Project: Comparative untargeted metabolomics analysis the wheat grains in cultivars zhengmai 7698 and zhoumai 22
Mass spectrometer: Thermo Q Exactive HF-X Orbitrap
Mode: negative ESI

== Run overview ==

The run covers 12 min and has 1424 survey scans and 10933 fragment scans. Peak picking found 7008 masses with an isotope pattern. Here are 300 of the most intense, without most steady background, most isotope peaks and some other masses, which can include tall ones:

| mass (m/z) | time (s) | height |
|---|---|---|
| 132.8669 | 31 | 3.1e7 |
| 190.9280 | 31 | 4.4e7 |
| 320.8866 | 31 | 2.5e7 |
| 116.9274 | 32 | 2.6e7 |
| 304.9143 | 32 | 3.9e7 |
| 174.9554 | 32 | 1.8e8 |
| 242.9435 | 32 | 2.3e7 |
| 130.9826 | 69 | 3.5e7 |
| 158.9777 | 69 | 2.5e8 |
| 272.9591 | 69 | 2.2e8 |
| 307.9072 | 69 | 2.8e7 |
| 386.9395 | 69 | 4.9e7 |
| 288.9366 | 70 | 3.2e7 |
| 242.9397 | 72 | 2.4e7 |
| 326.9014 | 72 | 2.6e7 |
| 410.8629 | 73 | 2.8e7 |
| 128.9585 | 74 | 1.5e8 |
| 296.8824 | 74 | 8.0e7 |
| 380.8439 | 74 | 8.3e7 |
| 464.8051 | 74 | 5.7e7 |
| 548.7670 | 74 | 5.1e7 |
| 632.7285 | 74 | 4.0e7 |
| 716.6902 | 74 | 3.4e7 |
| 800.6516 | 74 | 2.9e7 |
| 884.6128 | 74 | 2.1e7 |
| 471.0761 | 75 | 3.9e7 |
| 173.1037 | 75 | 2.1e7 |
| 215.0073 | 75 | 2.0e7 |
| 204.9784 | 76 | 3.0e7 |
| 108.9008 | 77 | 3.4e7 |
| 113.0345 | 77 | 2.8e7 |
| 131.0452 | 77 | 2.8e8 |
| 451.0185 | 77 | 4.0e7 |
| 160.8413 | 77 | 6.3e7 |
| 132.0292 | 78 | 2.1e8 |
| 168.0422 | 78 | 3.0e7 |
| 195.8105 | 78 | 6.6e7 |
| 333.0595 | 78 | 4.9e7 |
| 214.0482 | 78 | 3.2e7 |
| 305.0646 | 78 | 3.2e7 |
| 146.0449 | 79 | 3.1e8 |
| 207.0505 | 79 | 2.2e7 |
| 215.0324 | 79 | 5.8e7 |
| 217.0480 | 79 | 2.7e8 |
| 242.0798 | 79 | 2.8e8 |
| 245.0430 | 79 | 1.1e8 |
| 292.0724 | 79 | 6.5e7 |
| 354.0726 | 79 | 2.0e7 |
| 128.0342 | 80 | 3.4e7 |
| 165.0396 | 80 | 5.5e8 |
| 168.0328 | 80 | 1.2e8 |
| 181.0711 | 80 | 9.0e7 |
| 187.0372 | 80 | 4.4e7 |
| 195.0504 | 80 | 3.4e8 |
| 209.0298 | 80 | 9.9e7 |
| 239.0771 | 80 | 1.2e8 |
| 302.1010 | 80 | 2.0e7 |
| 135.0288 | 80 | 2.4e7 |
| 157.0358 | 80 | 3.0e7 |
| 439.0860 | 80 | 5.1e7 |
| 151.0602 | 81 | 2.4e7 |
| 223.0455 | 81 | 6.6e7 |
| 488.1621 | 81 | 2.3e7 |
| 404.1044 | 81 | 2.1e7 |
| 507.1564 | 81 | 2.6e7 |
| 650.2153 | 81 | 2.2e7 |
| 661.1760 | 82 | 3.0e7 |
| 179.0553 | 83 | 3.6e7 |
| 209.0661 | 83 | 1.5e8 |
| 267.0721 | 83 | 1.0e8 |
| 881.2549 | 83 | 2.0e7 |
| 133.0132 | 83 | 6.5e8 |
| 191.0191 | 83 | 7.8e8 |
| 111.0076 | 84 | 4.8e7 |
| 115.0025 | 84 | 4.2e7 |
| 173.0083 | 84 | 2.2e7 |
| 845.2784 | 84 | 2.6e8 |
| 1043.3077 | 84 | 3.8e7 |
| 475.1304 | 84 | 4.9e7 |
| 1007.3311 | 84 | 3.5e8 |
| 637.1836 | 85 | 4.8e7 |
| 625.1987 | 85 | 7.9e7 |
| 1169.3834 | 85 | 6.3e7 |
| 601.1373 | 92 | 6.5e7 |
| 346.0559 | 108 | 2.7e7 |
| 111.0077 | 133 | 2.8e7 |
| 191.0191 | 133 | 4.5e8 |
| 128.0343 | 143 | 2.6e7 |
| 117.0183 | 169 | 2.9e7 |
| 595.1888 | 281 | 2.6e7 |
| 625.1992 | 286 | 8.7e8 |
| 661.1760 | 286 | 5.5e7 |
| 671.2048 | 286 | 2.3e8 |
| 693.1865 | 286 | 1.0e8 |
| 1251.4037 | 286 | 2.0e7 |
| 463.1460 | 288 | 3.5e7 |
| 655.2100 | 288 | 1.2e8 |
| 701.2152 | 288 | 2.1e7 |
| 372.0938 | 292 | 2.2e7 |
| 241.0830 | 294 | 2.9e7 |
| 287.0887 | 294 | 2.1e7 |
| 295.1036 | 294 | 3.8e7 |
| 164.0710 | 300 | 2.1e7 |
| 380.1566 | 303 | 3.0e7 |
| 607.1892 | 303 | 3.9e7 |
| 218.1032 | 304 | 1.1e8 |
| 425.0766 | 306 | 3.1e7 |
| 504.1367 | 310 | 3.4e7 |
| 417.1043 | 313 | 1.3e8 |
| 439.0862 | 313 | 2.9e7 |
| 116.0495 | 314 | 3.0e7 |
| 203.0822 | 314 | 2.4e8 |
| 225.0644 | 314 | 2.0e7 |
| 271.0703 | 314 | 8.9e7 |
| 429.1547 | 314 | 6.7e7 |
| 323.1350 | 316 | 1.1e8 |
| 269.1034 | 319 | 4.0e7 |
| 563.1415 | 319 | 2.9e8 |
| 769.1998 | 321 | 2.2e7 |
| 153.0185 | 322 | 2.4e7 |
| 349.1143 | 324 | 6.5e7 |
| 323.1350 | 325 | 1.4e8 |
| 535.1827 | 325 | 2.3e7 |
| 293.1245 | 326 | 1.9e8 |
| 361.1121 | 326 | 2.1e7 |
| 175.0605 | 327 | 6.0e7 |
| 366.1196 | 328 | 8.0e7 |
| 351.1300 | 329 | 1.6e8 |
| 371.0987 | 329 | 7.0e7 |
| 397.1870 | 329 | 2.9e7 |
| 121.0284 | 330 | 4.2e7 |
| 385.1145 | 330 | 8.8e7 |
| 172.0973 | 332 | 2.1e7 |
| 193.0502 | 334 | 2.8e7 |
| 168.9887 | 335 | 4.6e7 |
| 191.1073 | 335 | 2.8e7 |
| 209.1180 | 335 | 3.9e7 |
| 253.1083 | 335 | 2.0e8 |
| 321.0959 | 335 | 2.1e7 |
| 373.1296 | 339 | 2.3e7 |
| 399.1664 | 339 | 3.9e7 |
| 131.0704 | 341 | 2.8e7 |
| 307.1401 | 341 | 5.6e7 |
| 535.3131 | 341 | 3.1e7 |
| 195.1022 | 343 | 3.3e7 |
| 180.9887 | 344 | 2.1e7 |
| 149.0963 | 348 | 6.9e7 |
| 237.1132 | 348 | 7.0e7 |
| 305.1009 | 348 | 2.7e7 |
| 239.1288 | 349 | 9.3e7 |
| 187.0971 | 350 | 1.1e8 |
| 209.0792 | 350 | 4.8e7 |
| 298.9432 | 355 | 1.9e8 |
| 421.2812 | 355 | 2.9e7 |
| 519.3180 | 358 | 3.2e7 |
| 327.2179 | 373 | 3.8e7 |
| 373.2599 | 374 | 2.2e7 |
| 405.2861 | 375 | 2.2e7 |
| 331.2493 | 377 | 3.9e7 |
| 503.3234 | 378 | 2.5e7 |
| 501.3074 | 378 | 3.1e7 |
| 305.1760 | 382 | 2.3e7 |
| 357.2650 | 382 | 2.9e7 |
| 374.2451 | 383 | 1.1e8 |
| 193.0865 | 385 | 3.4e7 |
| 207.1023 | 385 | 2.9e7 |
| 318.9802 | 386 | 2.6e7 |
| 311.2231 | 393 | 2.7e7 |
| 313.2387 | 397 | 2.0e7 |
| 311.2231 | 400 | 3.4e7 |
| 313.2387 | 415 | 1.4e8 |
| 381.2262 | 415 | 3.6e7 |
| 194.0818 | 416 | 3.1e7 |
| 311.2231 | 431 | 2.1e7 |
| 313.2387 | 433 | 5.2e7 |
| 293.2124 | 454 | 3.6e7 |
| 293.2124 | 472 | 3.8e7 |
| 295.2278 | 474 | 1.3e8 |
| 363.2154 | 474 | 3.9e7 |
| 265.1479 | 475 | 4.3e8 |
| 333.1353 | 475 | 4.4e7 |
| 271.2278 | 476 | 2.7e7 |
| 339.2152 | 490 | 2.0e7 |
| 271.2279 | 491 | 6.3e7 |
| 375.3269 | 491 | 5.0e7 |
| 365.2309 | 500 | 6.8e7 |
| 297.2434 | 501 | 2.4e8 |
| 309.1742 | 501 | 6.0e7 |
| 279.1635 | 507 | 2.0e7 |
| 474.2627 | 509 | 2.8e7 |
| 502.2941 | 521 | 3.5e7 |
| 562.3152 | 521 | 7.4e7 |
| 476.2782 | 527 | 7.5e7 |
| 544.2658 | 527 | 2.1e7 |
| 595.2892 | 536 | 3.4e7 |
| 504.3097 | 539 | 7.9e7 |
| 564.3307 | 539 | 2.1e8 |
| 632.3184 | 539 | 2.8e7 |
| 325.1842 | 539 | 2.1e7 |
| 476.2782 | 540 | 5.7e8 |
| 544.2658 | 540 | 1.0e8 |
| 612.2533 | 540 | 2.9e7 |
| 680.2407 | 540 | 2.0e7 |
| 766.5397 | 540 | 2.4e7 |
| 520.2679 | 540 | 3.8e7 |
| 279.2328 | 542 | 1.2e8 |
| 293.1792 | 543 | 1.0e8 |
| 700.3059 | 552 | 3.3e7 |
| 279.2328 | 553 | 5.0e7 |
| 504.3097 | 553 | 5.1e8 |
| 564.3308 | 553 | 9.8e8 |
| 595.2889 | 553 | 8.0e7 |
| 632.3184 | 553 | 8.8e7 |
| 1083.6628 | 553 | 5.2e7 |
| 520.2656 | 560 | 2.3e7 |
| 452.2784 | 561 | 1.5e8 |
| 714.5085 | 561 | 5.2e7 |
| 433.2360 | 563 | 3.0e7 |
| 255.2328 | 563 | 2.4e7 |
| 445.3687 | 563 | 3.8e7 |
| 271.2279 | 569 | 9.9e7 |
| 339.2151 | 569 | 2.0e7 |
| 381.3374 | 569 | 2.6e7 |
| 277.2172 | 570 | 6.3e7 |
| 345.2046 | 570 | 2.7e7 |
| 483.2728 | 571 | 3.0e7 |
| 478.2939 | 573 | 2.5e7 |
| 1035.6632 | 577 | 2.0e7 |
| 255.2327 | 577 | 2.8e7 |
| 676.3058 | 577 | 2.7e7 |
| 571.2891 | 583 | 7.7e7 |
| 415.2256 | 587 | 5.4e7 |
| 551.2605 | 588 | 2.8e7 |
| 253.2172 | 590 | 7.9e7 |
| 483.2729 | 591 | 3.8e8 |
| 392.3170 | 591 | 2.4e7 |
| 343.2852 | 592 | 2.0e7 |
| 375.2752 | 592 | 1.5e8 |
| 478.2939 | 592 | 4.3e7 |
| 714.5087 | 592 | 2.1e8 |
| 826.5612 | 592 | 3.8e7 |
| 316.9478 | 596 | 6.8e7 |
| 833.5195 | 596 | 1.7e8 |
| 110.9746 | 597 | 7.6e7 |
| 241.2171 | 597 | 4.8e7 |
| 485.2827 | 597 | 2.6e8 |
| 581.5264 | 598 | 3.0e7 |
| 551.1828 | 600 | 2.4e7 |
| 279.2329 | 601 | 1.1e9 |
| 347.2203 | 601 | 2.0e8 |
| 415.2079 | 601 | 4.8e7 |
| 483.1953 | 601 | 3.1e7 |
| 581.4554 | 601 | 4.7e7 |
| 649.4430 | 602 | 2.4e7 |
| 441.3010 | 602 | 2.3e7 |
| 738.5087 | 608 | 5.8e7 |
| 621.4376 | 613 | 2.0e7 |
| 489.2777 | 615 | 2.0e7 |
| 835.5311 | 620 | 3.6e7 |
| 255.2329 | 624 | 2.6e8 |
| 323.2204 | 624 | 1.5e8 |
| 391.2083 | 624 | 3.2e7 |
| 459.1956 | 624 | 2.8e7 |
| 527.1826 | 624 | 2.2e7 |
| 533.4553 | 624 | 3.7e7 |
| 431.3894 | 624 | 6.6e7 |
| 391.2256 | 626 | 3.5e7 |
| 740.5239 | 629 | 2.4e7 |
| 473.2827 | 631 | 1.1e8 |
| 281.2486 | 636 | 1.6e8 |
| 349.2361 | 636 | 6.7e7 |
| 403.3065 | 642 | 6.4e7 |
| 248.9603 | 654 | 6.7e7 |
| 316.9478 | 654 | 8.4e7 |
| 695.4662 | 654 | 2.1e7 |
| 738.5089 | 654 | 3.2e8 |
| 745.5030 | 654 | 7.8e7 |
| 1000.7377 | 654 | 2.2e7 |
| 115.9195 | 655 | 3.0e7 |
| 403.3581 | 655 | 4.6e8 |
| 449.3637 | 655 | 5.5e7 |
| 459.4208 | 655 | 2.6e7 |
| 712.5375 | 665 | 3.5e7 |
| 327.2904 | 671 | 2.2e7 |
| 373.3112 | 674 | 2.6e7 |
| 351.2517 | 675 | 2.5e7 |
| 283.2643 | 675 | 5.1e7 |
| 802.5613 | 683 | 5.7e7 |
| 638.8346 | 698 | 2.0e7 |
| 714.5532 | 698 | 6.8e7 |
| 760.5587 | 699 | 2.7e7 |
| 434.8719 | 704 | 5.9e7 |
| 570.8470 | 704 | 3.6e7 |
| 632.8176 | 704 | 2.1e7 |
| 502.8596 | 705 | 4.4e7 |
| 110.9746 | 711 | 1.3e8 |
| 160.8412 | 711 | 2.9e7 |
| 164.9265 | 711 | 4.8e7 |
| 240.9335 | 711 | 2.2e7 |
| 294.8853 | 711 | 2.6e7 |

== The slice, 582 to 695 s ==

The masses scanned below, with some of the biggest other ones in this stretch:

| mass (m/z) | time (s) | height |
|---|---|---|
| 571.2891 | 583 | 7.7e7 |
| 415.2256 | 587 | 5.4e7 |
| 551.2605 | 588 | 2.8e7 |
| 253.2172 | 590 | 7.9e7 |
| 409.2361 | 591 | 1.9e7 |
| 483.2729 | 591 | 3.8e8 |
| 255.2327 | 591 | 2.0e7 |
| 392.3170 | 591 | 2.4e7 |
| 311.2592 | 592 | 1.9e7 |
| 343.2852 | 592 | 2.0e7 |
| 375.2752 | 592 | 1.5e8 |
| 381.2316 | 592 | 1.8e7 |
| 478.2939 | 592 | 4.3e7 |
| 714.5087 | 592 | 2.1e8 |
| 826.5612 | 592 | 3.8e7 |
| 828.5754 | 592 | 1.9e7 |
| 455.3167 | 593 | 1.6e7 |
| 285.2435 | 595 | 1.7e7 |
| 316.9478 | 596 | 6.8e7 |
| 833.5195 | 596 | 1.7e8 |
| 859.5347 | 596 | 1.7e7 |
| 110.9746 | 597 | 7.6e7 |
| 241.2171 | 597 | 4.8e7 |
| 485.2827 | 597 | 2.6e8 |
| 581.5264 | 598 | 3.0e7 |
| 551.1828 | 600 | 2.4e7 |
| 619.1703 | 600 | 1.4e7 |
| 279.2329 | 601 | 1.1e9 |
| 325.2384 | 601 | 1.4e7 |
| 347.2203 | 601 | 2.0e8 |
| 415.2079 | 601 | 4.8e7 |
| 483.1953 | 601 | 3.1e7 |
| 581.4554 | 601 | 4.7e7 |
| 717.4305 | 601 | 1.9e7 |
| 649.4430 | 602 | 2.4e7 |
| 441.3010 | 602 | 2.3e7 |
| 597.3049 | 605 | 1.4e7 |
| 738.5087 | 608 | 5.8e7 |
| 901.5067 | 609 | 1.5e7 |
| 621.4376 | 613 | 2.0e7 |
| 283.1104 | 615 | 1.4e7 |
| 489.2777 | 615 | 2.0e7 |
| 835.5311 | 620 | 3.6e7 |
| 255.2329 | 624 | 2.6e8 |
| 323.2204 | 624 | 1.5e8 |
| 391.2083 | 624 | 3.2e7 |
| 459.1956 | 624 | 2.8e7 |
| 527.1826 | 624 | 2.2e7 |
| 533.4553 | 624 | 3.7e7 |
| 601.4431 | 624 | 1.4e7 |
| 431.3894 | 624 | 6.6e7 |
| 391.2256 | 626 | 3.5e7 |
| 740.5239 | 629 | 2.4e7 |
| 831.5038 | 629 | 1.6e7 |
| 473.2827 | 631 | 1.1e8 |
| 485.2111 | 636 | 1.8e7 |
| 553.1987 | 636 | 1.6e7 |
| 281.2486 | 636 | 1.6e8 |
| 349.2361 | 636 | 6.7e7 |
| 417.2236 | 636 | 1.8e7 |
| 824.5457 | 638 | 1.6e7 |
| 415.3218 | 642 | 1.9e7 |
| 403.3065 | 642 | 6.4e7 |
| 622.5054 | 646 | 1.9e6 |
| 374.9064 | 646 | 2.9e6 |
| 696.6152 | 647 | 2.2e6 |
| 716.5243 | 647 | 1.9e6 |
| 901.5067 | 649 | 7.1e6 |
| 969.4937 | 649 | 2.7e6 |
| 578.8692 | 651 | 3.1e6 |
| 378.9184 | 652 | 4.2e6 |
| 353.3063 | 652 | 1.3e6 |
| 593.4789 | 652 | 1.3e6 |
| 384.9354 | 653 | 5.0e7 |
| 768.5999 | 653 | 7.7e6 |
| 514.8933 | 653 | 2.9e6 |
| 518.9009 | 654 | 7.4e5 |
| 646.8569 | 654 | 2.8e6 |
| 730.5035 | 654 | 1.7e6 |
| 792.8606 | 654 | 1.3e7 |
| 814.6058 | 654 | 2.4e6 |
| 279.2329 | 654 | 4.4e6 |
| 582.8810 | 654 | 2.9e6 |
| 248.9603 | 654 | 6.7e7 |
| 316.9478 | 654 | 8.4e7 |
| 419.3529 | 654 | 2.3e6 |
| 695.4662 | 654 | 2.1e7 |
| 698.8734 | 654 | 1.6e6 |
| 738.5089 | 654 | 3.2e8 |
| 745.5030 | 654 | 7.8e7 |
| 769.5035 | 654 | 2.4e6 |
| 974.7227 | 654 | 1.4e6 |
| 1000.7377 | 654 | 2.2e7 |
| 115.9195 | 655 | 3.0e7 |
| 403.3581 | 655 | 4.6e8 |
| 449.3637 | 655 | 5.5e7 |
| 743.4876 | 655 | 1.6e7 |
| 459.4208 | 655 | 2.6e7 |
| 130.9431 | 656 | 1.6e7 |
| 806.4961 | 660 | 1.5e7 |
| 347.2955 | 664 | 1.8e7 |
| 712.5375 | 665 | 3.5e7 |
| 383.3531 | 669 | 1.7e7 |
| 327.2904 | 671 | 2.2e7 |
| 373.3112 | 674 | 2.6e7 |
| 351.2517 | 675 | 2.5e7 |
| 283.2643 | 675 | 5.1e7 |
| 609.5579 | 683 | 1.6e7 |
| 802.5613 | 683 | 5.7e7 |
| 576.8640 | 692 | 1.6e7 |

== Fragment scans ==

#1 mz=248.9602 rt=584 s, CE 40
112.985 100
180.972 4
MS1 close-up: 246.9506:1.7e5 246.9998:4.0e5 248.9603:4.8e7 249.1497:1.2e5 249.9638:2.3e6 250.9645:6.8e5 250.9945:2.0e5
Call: Reads as salt cluster ion (C4O4F6Na-).

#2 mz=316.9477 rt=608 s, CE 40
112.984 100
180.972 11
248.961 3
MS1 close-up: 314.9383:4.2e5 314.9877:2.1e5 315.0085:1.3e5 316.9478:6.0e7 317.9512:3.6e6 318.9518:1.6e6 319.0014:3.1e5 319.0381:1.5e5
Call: Reads as salt cluster ion (C5HO6F6Na2-).

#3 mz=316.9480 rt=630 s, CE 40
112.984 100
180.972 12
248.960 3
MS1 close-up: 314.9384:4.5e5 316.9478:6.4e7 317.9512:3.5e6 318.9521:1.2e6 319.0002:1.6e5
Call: Reads as salt cluster ion (C5HO6F6Na2-).

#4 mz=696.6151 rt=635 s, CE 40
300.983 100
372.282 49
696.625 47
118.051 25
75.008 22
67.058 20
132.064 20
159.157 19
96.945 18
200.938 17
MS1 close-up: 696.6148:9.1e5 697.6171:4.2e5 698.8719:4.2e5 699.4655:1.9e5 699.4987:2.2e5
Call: Unknown.

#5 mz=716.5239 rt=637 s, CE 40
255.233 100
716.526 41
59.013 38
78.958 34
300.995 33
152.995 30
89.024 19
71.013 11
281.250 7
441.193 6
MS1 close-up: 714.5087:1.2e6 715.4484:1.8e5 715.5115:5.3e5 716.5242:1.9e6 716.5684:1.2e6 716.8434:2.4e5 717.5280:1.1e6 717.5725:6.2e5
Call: Best ion formula, uncertain: C39H75NO8P-.

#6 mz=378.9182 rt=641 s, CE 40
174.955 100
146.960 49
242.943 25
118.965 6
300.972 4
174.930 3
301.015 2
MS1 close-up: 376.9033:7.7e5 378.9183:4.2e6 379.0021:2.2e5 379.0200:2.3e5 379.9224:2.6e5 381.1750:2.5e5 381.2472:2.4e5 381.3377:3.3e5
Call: Likely inorganic or metal-containing ion.

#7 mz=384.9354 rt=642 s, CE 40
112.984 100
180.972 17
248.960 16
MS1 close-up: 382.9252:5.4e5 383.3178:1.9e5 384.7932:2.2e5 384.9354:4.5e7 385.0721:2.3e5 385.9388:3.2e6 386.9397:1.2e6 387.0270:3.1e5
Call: Reads as salt cluster ion (C6O6F9Na2-).

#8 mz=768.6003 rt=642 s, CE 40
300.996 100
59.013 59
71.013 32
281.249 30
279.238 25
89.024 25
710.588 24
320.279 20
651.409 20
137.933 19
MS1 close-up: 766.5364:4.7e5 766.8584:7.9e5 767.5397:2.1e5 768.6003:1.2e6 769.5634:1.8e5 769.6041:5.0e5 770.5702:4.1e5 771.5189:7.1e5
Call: Best ion formula, uncertain: C44H82NO9-.

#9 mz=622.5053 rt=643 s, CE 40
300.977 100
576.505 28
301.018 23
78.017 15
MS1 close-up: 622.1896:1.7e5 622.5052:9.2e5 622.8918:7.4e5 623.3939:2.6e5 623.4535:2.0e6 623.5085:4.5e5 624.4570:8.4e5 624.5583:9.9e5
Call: Best ion formula, uncertain: C37H68NO6-. Some main peaks are unassigned, so the spectrum may be mixed.

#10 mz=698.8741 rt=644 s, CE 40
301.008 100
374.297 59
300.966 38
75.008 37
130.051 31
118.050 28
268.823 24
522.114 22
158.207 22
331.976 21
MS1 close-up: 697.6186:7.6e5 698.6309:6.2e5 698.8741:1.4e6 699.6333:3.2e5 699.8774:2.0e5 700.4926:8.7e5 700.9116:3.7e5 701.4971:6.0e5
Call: No confident match or formula.

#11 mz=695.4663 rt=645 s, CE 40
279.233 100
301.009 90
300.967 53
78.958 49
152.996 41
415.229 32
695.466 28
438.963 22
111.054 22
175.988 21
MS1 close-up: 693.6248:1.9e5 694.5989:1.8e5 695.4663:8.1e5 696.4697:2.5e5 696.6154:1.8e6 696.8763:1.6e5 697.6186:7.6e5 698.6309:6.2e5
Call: The ion is C39H68O8P-. A better scan would help confirm this.

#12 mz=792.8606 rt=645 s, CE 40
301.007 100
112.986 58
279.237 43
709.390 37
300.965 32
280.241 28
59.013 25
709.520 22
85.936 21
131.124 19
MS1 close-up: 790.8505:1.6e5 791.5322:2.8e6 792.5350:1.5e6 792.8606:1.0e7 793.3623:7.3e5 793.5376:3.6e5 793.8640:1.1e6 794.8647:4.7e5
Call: No confident match or formula.

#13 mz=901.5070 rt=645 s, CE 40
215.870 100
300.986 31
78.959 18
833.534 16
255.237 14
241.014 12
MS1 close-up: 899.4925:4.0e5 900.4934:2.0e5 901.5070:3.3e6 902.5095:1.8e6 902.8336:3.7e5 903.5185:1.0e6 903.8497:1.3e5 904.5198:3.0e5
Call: Best ion formula, uncertain: C44H79NaO15P-. This ion alone may not settle the call. Some main peaks are unassigned, so the spectrum may be mixed.

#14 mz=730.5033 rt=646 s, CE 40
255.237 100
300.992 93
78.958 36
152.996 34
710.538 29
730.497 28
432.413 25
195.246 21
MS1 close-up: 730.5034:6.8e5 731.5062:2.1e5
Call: Best ion formula, uncertain: C39H73NO9P-. This ion alone may not settle the call.

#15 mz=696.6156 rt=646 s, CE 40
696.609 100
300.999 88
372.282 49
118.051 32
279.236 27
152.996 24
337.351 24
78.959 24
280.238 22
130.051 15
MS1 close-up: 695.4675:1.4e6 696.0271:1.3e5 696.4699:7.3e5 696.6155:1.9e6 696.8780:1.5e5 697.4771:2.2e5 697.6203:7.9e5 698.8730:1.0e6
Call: Not annotated.

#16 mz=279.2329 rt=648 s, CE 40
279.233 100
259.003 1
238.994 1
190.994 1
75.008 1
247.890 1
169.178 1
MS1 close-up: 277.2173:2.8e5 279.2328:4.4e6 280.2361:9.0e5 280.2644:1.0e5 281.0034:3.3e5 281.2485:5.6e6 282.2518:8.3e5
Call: Best ion formula, uncertain: C18H31O2-. May be an in-source fragment.

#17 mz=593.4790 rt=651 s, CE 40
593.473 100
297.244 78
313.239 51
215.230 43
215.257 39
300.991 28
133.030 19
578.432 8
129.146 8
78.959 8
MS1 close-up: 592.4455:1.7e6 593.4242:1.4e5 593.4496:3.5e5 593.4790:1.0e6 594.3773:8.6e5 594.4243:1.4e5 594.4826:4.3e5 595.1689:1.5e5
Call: Best ion formula, uncertain: C36H65O6-.

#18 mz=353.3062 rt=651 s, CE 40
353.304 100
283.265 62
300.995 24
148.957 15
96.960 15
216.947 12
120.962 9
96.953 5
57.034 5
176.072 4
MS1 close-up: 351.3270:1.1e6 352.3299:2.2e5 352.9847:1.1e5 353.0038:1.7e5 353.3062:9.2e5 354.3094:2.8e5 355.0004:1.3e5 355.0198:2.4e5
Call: Best ion formula, uncertain: C22H41O3-. A better scan would help confirm this.

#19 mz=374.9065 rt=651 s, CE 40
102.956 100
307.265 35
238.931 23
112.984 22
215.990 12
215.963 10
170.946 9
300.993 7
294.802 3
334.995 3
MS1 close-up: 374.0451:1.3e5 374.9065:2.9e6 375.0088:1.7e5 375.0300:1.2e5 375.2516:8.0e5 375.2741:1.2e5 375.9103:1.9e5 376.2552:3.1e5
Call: Likely inorganic or metal-containing ion.

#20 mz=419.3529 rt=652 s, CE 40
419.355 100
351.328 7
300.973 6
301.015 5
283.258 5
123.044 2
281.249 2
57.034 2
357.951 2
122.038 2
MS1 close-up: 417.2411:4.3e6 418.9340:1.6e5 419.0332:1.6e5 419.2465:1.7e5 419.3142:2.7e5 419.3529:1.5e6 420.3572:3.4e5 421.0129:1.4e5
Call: Unknown.

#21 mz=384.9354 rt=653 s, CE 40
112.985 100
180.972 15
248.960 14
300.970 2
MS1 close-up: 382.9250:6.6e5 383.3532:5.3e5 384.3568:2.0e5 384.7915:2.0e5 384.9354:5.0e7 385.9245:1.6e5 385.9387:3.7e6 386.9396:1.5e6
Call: Reads as salt cluster ion (C6O6F9Na2-).

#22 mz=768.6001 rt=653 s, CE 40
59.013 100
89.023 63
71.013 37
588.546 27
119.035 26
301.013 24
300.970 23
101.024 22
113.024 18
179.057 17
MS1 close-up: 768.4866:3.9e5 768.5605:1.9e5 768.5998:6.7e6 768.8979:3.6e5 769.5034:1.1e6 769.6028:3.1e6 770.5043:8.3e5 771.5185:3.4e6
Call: Likely the lipid HexCer 38:2;O3 (C44H83NO9, [M-H]-).
Peak assignments:
  588.546 C42H70N-
  119.035 C4H7O4-
  113.024 C5H5O3-
  101.024 C4H5O3-
  89.023 C3H5O3-
  71.013 C3H3O2-
  59.013 C2H3O2-

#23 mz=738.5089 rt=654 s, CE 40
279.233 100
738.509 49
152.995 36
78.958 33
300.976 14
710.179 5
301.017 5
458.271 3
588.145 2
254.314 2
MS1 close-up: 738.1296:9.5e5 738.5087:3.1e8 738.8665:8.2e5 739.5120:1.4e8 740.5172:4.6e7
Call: Best ion formula, uncertain: C41H73NO8P-. This spectrum alone may not be enough to confirm it.

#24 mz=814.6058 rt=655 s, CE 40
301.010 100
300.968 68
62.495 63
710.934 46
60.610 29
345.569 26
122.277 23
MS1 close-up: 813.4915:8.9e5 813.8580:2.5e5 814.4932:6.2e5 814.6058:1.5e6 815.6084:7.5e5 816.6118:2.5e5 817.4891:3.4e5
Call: Appears at about the same time as scan 22, and the two masses fit one molecule, C44H83NO9, as [M-H]- there and [M+HCOO]- here. So this ion is probably C45H84NO11-.

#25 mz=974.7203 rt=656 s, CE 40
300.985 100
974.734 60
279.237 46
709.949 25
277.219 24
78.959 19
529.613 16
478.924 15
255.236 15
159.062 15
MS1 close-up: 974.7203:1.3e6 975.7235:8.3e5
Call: Best ion formula, uncertain: C57H101NO9P-.

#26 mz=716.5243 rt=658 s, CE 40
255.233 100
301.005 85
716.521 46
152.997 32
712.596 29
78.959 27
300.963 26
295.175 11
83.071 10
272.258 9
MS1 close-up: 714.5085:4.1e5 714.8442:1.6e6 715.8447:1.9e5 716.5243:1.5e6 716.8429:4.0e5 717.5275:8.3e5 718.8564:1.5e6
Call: Best ion formula, uncertain: C39H75NO8P-. A better scan would help confirm this.

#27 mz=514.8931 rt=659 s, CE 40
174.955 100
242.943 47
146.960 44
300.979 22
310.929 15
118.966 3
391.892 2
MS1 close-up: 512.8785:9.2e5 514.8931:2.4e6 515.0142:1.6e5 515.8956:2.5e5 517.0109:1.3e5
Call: Likely inorganic or metal-containing ion. A better scan would help confirm this.

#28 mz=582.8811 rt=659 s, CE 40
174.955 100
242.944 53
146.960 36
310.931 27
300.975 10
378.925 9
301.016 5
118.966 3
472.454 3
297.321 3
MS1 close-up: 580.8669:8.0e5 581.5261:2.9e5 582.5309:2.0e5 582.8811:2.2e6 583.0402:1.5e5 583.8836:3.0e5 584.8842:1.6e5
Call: Likely inorganic or metal-containing ion.

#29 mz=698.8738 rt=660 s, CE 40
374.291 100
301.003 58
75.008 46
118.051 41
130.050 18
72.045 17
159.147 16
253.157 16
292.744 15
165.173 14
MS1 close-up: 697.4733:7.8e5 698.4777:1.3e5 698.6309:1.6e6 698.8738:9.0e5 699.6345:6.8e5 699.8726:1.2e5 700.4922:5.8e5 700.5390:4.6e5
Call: Unknown. The spectrum may be mixed.

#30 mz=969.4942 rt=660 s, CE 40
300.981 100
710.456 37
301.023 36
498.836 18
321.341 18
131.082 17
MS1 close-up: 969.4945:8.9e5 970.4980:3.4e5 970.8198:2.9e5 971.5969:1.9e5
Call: Likely the lipid PI 36:5 (C45H77O13P, [M+CF3COO]-). This ion alone may not settle the call.
Peak assignments:
  301.023 C13H9F3O3P-

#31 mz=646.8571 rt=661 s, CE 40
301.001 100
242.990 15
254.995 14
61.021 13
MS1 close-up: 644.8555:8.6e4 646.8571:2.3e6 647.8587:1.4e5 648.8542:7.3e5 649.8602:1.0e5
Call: Likely inorganic or metal-containing ion. A better scan would help confirm this.

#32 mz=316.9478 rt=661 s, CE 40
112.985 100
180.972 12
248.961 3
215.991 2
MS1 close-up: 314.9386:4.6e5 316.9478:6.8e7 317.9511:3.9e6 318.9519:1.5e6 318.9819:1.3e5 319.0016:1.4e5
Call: Reads as salt cluster ion (C5HO6F6Na2-).

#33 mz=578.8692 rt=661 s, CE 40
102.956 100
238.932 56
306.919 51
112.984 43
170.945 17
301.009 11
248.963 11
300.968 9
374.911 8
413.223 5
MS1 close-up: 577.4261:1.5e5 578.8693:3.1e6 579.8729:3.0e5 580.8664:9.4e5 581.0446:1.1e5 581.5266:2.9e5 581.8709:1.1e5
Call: Likely inorganic or metal-containing ion.

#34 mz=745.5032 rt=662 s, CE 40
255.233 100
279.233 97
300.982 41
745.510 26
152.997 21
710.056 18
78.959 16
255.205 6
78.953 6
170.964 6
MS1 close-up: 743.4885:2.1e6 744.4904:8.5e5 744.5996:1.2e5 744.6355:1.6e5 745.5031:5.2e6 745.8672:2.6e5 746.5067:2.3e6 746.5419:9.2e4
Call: The ion is C40H74O10P-. A better scan would help confirm this.

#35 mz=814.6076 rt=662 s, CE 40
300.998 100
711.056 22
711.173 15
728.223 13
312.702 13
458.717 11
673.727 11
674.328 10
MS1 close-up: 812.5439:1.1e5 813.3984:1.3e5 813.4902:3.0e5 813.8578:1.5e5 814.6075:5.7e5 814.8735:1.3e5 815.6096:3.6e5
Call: Comes out with scan 22, and together they fit one molecule, C44H83NO9, as [M-H]- there and [M+HCOO]- here. The ion is then C45H84NO11-.

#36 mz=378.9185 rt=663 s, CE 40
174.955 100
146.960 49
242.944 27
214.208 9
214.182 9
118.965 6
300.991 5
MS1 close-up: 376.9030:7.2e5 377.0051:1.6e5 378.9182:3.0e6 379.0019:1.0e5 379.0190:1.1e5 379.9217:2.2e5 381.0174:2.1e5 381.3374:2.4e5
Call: Likely inorganic or metal-containing ion.

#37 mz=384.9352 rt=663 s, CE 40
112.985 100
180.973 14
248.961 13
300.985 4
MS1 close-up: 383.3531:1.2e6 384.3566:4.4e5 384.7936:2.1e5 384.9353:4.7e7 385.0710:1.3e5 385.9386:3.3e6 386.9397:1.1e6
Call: Reads as salt cluster ion (C6O6F9Na2-).

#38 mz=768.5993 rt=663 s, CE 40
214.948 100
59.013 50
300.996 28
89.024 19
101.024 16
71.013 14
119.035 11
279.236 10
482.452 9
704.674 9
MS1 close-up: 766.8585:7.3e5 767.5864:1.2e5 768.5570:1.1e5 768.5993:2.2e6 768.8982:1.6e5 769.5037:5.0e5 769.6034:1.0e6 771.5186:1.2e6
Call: Best ion formula, uncertain: C44H82NO9-.

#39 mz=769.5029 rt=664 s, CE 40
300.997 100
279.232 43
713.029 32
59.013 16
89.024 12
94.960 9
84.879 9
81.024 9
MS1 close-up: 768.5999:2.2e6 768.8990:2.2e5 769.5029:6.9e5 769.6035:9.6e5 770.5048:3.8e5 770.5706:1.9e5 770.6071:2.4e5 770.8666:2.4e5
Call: Best ion formula, uncertain: C42H74O10P-. The spectrum may be mixed.

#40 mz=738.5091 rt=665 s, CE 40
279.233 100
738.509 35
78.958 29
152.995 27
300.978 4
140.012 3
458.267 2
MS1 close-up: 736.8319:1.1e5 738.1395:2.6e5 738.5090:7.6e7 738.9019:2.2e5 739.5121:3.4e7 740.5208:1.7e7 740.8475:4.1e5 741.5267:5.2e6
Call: The ion is C41H73NO8P-.

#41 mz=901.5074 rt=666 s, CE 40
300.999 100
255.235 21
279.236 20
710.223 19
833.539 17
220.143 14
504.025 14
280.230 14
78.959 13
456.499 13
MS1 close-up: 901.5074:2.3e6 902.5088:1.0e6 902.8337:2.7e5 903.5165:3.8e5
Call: Elutes with scan 30, and together they fit one molecule, C45H77O13P, as [M+CF3COO]- there and [M+HCOO]- here. From this scan alone: Best ion formula, uncertain: C44H79NaO15P-. This ion alone may not settle the call.

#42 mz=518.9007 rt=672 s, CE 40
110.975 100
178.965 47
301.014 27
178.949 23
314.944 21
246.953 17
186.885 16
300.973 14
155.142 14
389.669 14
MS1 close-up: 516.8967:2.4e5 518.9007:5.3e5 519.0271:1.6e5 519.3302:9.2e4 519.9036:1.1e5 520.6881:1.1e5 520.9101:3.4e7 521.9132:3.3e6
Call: Likely inorganic or metal-containing ion.

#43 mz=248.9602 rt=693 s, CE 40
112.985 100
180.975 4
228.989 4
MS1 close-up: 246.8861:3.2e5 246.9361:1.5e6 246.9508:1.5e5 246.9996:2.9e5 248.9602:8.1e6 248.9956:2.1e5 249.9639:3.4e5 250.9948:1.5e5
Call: Reads as salt cluster ion (C4O4F6Na-).

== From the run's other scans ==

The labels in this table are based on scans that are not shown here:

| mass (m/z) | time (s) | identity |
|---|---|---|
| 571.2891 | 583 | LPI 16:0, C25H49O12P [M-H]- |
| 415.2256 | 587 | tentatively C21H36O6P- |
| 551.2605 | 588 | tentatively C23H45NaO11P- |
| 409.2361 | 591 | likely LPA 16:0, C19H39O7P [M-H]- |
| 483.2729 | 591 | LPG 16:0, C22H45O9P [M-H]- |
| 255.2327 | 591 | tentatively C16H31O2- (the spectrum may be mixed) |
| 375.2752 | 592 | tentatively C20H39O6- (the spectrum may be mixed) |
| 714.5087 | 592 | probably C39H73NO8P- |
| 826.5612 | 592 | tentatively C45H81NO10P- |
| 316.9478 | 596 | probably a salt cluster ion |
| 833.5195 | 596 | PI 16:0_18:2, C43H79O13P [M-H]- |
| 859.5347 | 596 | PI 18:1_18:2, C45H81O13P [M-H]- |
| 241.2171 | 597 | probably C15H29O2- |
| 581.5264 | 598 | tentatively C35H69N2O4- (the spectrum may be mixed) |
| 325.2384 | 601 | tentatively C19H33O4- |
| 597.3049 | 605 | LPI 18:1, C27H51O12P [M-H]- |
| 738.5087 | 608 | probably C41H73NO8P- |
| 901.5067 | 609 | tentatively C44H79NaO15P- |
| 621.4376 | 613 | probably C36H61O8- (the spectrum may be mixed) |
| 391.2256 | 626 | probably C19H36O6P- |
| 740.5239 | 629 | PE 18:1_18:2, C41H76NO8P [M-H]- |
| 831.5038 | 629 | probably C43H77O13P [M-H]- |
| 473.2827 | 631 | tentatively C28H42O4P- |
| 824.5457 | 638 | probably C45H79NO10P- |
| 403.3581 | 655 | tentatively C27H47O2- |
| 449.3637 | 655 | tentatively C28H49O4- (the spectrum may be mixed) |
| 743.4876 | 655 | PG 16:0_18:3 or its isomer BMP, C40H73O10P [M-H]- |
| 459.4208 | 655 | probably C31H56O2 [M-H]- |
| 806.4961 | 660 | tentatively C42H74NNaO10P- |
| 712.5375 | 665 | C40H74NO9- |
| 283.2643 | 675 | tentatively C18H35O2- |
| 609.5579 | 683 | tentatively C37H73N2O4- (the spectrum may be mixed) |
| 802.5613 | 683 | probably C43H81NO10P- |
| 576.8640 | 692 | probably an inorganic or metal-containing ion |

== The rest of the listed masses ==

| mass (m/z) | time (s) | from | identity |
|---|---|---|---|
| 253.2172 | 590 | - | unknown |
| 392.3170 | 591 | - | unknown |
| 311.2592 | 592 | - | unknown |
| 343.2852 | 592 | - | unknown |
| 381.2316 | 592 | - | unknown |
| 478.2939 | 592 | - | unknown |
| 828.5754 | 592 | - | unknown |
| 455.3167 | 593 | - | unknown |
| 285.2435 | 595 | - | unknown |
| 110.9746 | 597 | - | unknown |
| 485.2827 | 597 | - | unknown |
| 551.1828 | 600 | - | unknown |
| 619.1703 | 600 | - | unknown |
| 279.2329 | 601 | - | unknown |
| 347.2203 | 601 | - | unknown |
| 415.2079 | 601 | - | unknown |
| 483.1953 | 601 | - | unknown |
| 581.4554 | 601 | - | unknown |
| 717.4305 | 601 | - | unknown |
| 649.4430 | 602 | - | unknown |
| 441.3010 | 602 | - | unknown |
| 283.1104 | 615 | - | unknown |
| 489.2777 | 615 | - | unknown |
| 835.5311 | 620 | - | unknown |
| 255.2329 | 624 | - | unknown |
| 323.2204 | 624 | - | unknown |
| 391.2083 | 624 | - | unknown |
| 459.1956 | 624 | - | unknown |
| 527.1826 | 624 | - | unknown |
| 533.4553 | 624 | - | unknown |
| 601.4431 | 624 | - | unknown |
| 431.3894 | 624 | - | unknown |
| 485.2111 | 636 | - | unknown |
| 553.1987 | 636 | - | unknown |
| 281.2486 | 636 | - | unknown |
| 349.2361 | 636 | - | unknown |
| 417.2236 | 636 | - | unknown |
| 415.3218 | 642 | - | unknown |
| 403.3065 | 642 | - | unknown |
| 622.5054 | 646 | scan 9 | tentatively C37H68NO6- (the spectrum may be mixed) |
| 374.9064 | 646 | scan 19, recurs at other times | probably an inorganic or metal-containing ion (perhaps background, or a peak's tail) |
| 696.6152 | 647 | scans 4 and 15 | unknown |
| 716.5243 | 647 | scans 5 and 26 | tentatively C39H75NO8P- |
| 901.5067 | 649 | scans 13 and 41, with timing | tentatively C44H79NaO15P- (the spectrum may be mixed), though it may just be [M+HCOO]- of the molecule that gives 969.4937 (likely PI 36:5) |
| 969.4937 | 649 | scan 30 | likely PI 36:5, C45H77O13P [M+CF3COO]- |
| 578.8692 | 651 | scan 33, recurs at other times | probably an inorganic or metal-containing ion (perhaps background, or a peak's tail) |
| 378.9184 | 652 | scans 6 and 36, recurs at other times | probably an inorganic or metal-containing ion (perhaps background, or a peak's tail) |
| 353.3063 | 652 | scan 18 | tentatively C22H41O3- |
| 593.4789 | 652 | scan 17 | tentatively C36H65O6- |
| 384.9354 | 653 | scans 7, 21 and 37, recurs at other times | probably a salt cluster ion (perhaps background, or a peak's tail) |
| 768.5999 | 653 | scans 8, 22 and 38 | likely HexCer 38:2;O3, C44H83NO9 [M-H]- |
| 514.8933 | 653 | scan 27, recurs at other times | probably an inorganic or metal-containing ion (perhaps background, or a peak's tail) |
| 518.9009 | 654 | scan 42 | probably an inorganic or metal-containing ion |
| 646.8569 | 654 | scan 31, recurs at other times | probably an inorganic or metal-containing ion (perhaps background, or a peak's tail) |
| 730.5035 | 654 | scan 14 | tentatively C39H73NO9P- |
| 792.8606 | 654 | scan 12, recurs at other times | unknown (perhaps background, or a peak's tail) |
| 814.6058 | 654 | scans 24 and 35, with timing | probably [M+HCOO]- of the molecule that gives 768.5999 (likely HexCer 38:2;O3) |
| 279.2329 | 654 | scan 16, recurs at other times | tentatively C18H31O2- (perhaps background, or a peak's tail) |
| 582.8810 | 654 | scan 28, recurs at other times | probably an inorganic or metal-containing ion (perhaps background, or a peak's tail) |
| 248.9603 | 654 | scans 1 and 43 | probably a salt cluster ion |
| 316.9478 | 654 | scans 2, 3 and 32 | probably a salt cluster ion |
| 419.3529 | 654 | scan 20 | unknown |
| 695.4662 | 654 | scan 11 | probably C39H68O8P- |
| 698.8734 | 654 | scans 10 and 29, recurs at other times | unknown (perhaps background, or a peak's tail) |
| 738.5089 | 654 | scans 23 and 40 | tentatively C41H73NO8P- |
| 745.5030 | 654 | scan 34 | probably C40H74O10P- |
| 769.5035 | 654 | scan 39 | tentatively C42H74O10P- (the spectrum may be mixed) |
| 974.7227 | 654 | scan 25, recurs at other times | tentatively C57H101NO9P- (perhaps background, or a peak's tail) |
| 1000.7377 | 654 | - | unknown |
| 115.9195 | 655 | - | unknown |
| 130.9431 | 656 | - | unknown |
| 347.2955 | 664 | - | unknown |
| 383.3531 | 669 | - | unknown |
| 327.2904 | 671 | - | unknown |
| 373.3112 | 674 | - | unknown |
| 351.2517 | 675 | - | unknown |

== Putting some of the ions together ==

- At 653 s, 2 masses probably come from one molecule, likely HexCer 38:2;O3 (C44H83NO9): 768.5999 [M-H]- and 814.6058 [M+HCOO]-.